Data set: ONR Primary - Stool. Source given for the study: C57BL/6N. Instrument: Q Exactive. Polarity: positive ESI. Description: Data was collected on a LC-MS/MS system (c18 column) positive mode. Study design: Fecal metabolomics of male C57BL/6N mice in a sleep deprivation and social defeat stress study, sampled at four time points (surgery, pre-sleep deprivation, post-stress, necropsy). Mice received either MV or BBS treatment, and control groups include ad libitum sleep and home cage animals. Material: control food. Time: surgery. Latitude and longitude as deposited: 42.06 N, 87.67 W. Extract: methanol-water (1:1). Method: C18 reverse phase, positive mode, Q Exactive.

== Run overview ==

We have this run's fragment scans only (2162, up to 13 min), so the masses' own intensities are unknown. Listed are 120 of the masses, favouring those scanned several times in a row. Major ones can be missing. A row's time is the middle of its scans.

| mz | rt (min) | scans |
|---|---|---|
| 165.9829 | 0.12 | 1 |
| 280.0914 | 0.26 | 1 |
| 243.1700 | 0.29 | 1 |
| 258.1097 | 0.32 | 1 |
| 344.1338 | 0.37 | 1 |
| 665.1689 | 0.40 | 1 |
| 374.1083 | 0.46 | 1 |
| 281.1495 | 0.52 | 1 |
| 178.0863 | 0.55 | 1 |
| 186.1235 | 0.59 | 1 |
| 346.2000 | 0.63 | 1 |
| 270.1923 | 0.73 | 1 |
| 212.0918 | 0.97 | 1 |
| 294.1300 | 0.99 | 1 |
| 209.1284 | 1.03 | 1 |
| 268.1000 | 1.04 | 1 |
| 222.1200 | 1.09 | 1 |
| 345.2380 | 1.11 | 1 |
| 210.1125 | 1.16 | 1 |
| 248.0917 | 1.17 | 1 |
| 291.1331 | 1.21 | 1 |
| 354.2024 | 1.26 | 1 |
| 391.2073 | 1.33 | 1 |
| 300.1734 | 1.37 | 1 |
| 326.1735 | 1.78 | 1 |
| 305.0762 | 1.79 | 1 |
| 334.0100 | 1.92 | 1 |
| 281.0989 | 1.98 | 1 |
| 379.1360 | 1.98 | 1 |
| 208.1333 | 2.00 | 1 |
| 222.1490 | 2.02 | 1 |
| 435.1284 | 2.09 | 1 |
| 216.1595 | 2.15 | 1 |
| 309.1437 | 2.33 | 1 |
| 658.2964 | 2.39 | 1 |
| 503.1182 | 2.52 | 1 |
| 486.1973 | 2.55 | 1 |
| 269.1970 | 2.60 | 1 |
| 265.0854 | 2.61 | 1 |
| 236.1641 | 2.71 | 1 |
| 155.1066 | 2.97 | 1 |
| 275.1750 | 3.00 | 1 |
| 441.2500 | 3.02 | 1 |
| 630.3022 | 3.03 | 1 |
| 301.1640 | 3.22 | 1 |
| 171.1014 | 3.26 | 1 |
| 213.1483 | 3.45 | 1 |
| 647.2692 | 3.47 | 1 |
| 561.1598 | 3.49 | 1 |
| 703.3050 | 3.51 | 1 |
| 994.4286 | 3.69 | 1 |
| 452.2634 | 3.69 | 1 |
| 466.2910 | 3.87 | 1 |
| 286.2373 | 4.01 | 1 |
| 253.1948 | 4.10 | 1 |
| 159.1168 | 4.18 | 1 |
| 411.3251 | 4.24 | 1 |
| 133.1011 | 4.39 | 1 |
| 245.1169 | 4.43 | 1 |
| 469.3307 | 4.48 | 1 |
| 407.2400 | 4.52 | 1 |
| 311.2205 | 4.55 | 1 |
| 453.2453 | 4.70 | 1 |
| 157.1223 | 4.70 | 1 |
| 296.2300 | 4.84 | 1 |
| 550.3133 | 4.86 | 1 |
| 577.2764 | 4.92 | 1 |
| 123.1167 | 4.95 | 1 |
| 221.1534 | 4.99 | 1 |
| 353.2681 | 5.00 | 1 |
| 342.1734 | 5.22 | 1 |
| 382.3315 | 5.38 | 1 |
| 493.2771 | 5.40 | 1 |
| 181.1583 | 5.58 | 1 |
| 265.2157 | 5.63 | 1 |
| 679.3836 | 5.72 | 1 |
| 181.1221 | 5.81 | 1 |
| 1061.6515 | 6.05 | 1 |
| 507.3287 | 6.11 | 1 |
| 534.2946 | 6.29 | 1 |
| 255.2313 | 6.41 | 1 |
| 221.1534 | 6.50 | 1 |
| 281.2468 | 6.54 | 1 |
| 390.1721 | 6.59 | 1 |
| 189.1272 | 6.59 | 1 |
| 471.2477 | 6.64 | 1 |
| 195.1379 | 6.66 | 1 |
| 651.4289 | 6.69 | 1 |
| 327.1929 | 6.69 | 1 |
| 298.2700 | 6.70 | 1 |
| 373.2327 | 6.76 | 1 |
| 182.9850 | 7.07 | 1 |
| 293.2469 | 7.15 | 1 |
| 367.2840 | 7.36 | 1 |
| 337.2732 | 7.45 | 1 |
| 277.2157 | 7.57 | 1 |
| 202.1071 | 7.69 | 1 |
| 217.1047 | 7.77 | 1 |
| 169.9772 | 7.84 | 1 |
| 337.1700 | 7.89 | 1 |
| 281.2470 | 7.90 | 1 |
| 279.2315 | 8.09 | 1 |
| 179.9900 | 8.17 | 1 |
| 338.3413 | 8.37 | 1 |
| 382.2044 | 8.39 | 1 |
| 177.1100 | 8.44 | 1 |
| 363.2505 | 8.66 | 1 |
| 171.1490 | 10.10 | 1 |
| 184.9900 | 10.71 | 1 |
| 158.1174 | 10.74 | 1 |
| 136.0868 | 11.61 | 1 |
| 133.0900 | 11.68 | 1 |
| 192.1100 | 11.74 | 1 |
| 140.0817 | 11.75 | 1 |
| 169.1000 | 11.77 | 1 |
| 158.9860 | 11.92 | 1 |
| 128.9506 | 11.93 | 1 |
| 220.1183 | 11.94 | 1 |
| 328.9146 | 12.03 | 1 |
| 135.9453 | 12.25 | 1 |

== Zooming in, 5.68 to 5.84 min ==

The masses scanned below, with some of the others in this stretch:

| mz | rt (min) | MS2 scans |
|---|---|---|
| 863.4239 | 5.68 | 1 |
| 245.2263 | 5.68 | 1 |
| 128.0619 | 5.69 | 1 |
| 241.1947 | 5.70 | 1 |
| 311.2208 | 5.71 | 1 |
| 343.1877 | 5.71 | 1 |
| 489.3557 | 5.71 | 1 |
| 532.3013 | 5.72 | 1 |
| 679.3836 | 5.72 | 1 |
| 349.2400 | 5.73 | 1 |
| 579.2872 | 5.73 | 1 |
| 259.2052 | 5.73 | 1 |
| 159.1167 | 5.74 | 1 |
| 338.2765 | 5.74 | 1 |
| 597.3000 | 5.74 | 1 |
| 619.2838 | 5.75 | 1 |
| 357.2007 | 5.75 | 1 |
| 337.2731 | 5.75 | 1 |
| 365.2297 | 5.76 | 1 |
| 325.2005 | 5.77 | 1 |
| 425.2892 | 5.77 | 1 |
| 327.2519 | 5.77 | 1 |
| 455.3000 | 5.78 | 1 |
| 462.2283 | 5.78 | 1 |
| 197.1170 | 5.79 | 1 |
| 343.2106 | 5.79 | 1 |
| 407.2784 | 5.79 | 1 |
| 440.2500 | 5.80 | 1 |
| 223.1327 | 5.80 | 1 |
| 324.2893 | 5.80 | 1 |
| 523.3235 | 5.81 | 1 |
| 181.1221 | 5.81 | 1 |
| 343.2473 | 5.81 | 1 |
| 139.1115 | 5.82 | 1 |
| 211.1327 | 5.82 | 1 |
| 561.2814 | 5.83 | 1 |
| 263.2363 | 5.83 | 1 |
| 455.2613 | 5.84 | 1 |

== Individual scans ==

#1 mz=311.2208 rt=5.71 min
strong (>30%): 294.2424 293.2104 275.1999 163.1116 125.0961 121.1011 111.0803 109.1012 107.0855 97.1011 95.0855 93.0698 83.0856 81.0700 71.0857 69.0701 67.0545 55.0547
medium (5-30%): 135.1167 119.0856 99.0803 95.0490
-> Assigned ions: 293.2104 C18H29O3+, 81.0700 C6H9+. Ion formula C18H31O4+; adduct and structure open.

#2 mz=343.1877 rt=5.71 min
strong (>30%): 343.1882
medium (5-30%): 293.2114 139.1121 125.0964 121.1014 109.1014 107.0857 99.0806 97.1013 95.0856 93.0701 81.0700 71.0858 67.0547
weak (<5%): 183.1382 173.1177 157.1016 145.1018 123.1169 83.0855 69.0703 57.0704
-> Best ion formula, uncertain: C19H28NaO4+. This ion alone may not settle the call.

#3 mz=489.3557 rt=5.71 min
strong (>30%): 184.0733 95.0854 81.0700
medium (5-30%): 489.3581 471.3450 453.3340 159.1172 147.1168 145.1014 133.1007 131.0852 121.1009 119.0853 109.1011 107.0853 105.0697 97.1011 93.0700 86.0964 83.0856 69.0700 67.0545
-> Assigned product ions: 95.0854 C7H11+, 81.0700 C6H9+. Precursor ion composition C30H49O5+; no structure assigned.

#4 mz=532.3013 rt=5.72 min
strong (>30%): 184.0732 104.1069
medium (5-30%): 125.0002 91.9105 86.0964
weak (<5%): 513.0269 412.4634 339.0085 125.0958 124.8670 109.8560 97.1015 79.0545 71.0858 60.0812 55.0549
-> Assigned product ions: 184.0732 C5H15NO4P+, 125.0958 C8H13O+, 125.0002 C2H6O4P+, 104.1069 C5H14NO+, 86.0964 C5H12N+, 55.0549 C4H7+. Likely the lipid PC 18:3 (C26H46NO8P, [M+H]+).

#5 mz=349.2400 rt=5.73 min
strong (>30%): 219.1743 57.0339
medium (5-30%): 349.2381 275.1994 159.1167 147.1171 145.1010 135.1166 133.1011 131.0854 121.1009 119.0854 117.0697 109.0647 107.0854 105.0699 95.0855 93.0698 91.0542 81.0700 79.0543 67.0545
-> Tentative formulas, best first: C18H37O4S+ 0.87. The first would be C18H36O4S as [M+H]+. If C18H37O4S+: fragments: 219.1743 C15H23O+, 119.0854 C9H11+, 105.0699 C8H9+, 93.0698 C7H9+, 91.0542 C7H7+, 57.0339 C3H5O+. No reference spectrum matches.

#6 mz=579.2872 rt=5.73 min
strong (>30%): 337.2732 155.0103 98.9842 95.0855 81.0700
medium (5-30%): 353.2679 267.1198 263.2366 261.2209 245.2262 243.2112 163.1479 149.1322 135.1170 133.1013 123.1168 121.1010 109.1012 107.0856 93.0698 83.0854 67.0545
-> By mass alone: 109.1012 C8H13+, 95.0855 C7H11+, 93.0698 C7H9+, 81.0700 C6H9+, 67.0545 C5H7+. No confident formula. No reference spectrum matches.

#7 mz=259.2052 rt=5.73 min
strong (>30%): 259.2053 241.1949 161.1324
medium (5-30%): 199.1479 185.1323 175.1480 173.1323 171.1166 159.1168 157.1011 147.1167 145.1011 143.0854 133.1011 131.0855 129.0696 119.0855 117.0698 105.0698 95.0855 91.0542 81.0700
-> Assigned ions: 241.1949 C18H25+, 161.1324 C12H17+, 105.0698 C8H9+. Ion formula C18H27O+; adduct and structure open.

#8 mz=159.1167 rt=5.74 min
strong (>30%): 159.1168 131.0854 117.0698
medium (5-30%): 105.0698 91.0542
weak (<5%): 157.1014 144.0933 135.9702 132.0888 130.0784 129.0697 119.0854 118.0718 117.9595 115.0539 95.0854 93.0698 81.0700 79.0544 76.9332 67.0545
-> Peaks explained: 131.0854 C10H11+, 117.0698 C9H9+, 105.0698 C8H9+, 91.0542 C7H7+, 81.0700 C6H9+, 79.0544 C6H7+. Ion formula C12H15+; adduct and structure open.

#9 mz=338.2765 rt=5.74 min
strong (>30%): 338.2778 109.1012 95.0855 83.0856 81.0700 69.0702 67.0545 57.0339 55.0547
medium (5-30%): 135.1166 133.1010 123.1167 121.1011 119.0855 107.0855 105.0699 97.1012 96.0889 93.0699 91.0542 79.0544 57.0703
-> Tentatively the lipid MG 18:2 (C21H38O4, [M+H-H2O]+). What was isolated is the M+1 isotope of that ion.

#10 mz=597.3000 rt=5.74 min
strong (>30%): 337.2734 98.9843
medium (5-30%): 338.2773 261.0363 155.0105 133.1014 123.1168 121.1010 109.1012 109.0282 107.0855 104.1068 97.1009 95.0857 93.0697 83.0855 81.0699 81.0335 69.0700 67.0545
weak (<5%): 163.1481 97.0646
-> Tentatively the lipid LPI 18:2 (C27H49O12P, [M+H]+).

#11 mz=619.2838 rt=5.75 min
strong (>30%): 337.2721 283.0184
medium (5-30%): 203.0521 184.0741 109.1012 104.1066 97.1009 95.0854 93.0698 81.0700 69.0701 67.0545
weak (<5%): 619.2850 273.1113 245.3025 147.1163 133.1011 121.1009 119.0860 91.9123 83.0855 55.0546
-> Comes out with scan 10, and the two masses fit one molecule, C27H49O12P, as [M+H]+ there and [M+Na]+ here. Likely the lipid LPI 18:2 (C27H49O12P, [M+Na]+).

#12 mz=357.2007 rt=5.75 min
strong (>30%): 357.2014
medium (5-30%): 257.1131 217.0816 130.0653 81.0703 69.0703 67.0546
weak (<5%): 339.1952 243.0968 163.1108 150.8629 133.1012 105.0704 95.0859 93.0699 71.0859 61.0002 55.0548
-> By mass alone: 130.0653 C9H8N+, 95.0859 C7H11+, 81.0703 C6H9+, 69.0703 C5H9+, 67.0546 C5H7+. No confident formula. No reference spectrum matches.

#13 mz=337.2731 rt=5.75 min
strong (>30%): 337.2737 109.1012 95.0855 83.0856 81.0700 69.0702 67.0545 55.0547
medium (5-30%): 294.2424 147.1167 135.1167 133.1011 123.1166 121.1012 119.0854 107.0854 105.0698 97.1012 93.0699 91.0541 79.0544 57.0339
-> Ion formula C21H37O3+; adduct and structure open.

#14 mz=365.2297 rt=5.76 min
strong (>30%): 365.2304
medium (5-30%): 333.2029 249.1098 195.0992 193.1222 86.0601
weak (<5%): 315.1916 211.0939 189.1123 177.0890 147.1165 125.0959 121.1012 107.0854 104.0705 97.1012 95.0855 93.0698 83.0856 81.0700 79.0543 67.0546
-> Neutral losses: CH4O to 333.2029. Ion C19H34NaO5+, likely [M+Na]+ of C19H34O5; structure open. This ion alone may not settle the call.

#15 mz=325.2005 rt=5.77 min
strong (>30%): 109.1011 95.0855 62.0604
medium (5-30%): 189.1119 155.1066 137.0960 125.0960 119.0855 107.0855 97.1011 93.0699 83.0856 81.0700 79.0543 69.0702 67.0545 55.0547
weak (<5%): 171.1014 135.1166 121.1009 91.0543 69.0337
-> Fragment formulas: 109.1011 C8H13+, 95.0855 C7H11+. Best ion formula, uncertain: C18H29O5+.

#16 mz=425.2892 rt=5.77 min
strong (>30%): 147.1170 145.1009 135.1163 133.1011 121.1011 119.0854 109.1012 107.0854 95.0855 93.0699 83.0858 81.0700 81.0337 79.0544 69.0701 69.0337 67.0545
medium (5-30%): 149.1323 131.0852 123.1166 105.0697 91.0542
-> Fragments: 109.1012 C8H13+, 95.0855 C7H11+, 81.0700 C6H9+, 67.0545 C5H7+. Ion formula C24H41O6+; adduct and structure open.

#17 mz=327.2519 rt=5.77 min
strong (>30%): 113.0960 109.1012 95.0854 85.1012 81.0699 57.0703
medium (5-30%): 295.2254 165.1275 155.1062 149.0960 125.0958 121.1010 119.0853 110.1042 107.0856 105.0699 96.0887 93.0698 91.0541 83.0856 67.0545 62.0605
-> Fragments: 113.0960 C7H13O+, 95.0854 C7H11+, 85.1012 C6H13+. Ion formula C19H35O4+; adduct and structure open.

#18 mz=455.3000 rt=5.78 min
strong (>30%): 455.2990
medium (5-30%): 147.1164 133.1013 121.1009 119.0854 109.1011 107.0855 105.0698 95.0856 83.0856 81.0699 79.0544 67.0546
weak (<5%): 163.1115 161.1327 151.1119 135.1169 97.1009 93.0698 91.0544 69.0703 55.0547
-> Tentative formulas, best first: C25H43O7+ 0.84. If C25H43O7+: assigned ions: 109.1011 C8H13+, 107.0855 C8H11+, 95.0856 C7H11+, 81.0699 C6H9+. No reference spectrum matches.

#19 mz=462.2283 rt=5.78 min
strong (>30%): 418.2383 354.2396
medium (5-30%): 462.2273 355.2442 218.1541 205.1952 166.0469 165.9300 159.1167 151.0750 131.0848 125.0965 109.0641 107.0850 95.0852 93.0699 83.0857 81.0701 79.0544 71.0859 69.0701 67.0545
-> Neutral losses: CO2 to 418.2383. By mass alone: 95.0852 C7H11+, 83.0857 C6H11+, 81.0701 C6H9+, 69.0701 C5H9+, 67.0545 C5H7+. Tentative formulas, best first: C23H37NNaO5S+ 0.11. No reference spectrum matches.

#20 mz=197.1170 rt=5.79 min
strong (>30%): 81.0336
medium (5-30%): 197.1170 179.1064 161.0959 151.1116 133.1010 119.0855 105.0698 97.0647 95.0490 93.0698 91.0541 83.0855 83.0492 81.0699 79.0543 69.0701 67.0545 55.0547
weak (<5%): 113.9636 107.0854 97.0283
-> Fragments: 179.1064 C11H15O2+, 133.1010 C10H13+, 91.0541 C7H7+, 83.0492 C5H7O+, 81.0336 C5H5O+, 69.0701 C5H9+. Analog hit: Dihydrojasmonic Acid | CCCCCC1C(=O)CCC1CC(=O)O | [M+H-H2O]+ | delta +1.9793 | +O -CH2. 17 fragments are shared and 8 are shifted. Ion formula C11H17O3+. Treat the relationship as a lead only.

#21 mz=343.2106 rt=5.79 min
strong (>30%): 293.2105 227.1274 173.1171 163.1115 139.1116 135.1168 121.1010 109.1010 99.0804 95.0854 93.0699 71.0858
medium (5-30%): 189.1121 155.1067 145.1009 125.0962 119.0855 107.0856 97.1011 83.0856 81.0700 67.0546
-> Fragments: 227.1274 C12H19O4+, 163.1115 C11H15O+, 99.0804 C6H11O+, 71.0858 C5H11+. Ion formula C18H31O6+; adduct and structure open.

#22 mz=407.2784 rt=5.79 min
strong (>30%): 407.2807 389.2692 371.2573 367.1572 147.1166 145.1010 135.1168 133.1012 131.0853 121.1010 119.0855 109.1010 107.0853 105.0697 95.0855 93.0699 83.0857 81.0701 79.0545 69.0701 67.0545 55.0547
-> Fragments: 371.2573 C24H35O3+, 105.0697 C8H9+, 95.0855 C7H11+, 93.0699 C7H9+, 81.0701 C6H9+, 67.0545 C5H7+. Precursor ion composition C24H39O5+; no structure assigned.

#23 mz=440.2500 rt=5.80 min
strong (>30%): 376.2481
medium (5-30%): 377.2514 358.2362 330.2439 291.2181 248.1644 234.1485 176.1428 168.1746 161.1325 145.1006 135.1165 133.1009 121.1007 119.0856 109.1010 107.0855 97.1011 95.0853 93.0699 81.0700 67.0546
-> By mass alone: 135.1165 C10H15+, 109.1010 C8H13+, 95.0853 C7H11+, 93.0699 C7H9+, 81.0700 C6H9+. No confident formula. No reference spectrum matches.

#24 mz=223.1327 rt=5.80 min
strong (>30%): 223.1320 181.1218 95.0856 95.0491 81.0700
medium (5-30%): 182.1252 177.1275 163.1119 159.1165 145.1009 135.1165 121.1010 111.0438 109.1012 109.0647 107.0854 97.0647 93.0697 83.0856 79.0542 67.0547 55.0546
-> Assigned ions: 181.1218 C11H17O2+, 95.0856 C7H11+, 95.0491 C6H7O+, 81.0700 C6H9+. Ion formula C13H19O3+; adduct and structure open.

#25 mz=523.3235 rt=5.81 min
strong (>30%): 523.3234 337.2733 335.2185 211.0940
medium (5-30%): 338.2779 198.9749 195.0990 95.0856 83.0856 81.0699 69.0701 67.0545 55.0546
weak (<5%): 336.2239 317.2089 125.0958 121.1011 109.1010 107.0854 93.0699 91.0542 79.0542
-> Assigned ions: 337.2733 C21H37O3+, 335.2185 C18H32NaO4+, 211.0940 C9H16NaO4+, 195.0990 C9H16NaO3+. Ion C27H48NaO8+, likely [M+Na]+ of C27H48O8; structure open.

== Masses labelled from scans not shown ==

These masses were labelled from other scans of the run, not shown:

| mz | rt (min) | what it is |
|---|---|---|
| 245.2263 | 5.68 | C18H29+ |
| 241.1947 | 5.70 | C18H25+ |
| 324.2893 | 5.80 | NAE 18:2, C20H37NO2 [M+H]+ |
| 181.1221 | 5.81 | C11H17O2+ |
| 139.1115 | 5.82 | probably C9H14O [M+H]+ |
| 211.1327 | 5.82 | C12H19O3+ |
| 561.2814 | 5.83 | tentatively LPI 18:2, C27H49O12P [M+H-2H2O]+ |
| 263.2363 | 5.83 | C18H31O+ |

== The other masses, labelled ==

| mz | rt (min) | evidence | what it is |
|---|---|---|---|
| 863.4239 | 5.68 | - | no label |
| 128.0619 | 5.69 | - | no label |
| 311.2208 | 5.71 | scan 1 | C18H31O4+ |
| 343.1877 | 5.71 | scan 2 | tentatively C19H28NaO4+ |
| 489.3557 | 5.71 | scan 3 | C30H49O5+ |
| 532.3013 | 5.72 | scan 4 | likely PC 18:3, C26H46NO8P [M+H]+ |
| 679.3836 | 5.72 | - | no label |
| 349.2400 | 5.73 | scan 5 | no label |
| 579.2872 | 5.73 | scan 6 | no label |
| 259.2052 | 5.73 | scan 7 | C18H27O+ |
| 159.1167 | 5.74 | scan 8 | C12H15+ |
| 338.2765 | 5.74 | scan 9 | perhaps an isotope peak of C21H37O3+ |
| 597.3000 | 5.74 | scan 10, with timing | probably [M+H]+ of the molecule that gives 619.2838 (likely LPI 18:2) |
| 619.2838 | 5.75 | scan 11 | likely LPI 18:2, C27H49O12P [M+Na]+ |
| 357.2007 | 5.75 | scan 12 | no label |
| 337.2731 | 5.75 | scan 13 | C21H37O3+ |
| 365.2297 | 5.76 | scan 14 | probably C19H34O5 [M+Na]+ |
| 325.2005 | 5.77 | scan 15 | tentatively C18H29O5+ |
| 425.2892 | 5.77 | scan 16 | C24H41O6+ |
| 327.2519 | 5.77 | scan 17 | C19H35O4+ |
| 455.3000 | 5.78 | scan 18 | no label |
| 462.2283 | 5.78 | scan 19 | no label |
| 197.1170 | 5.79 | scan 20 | C11H17O3+ |
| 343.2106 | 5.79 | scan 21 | C18H31O6+ |
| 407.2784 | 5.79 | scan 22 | C24H39O5+ |
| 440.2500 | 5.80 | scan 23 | no label |
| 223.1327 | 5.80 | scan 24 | C13H19O3+ |
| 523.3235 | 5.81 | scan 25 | probably C27H48O8 [M+Na]+ |
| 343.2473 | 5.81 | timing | probably [M+H]+ of the molecule that gives 365.2297 (C19H34O5) |
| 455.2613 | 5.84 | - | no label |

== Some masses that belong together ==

- At 5.75 min, 2 masses probably come from one molecule, likely LPI 18:2 (C27H49O12P): 619.2838 [M+Na]+ and 597.3000 [M+H]+.
- At 5.76 min, 2 masses probably come from one molecule, C19H34O5: 365.2297 [M+Na]+ and 343.2473 [M+H]+.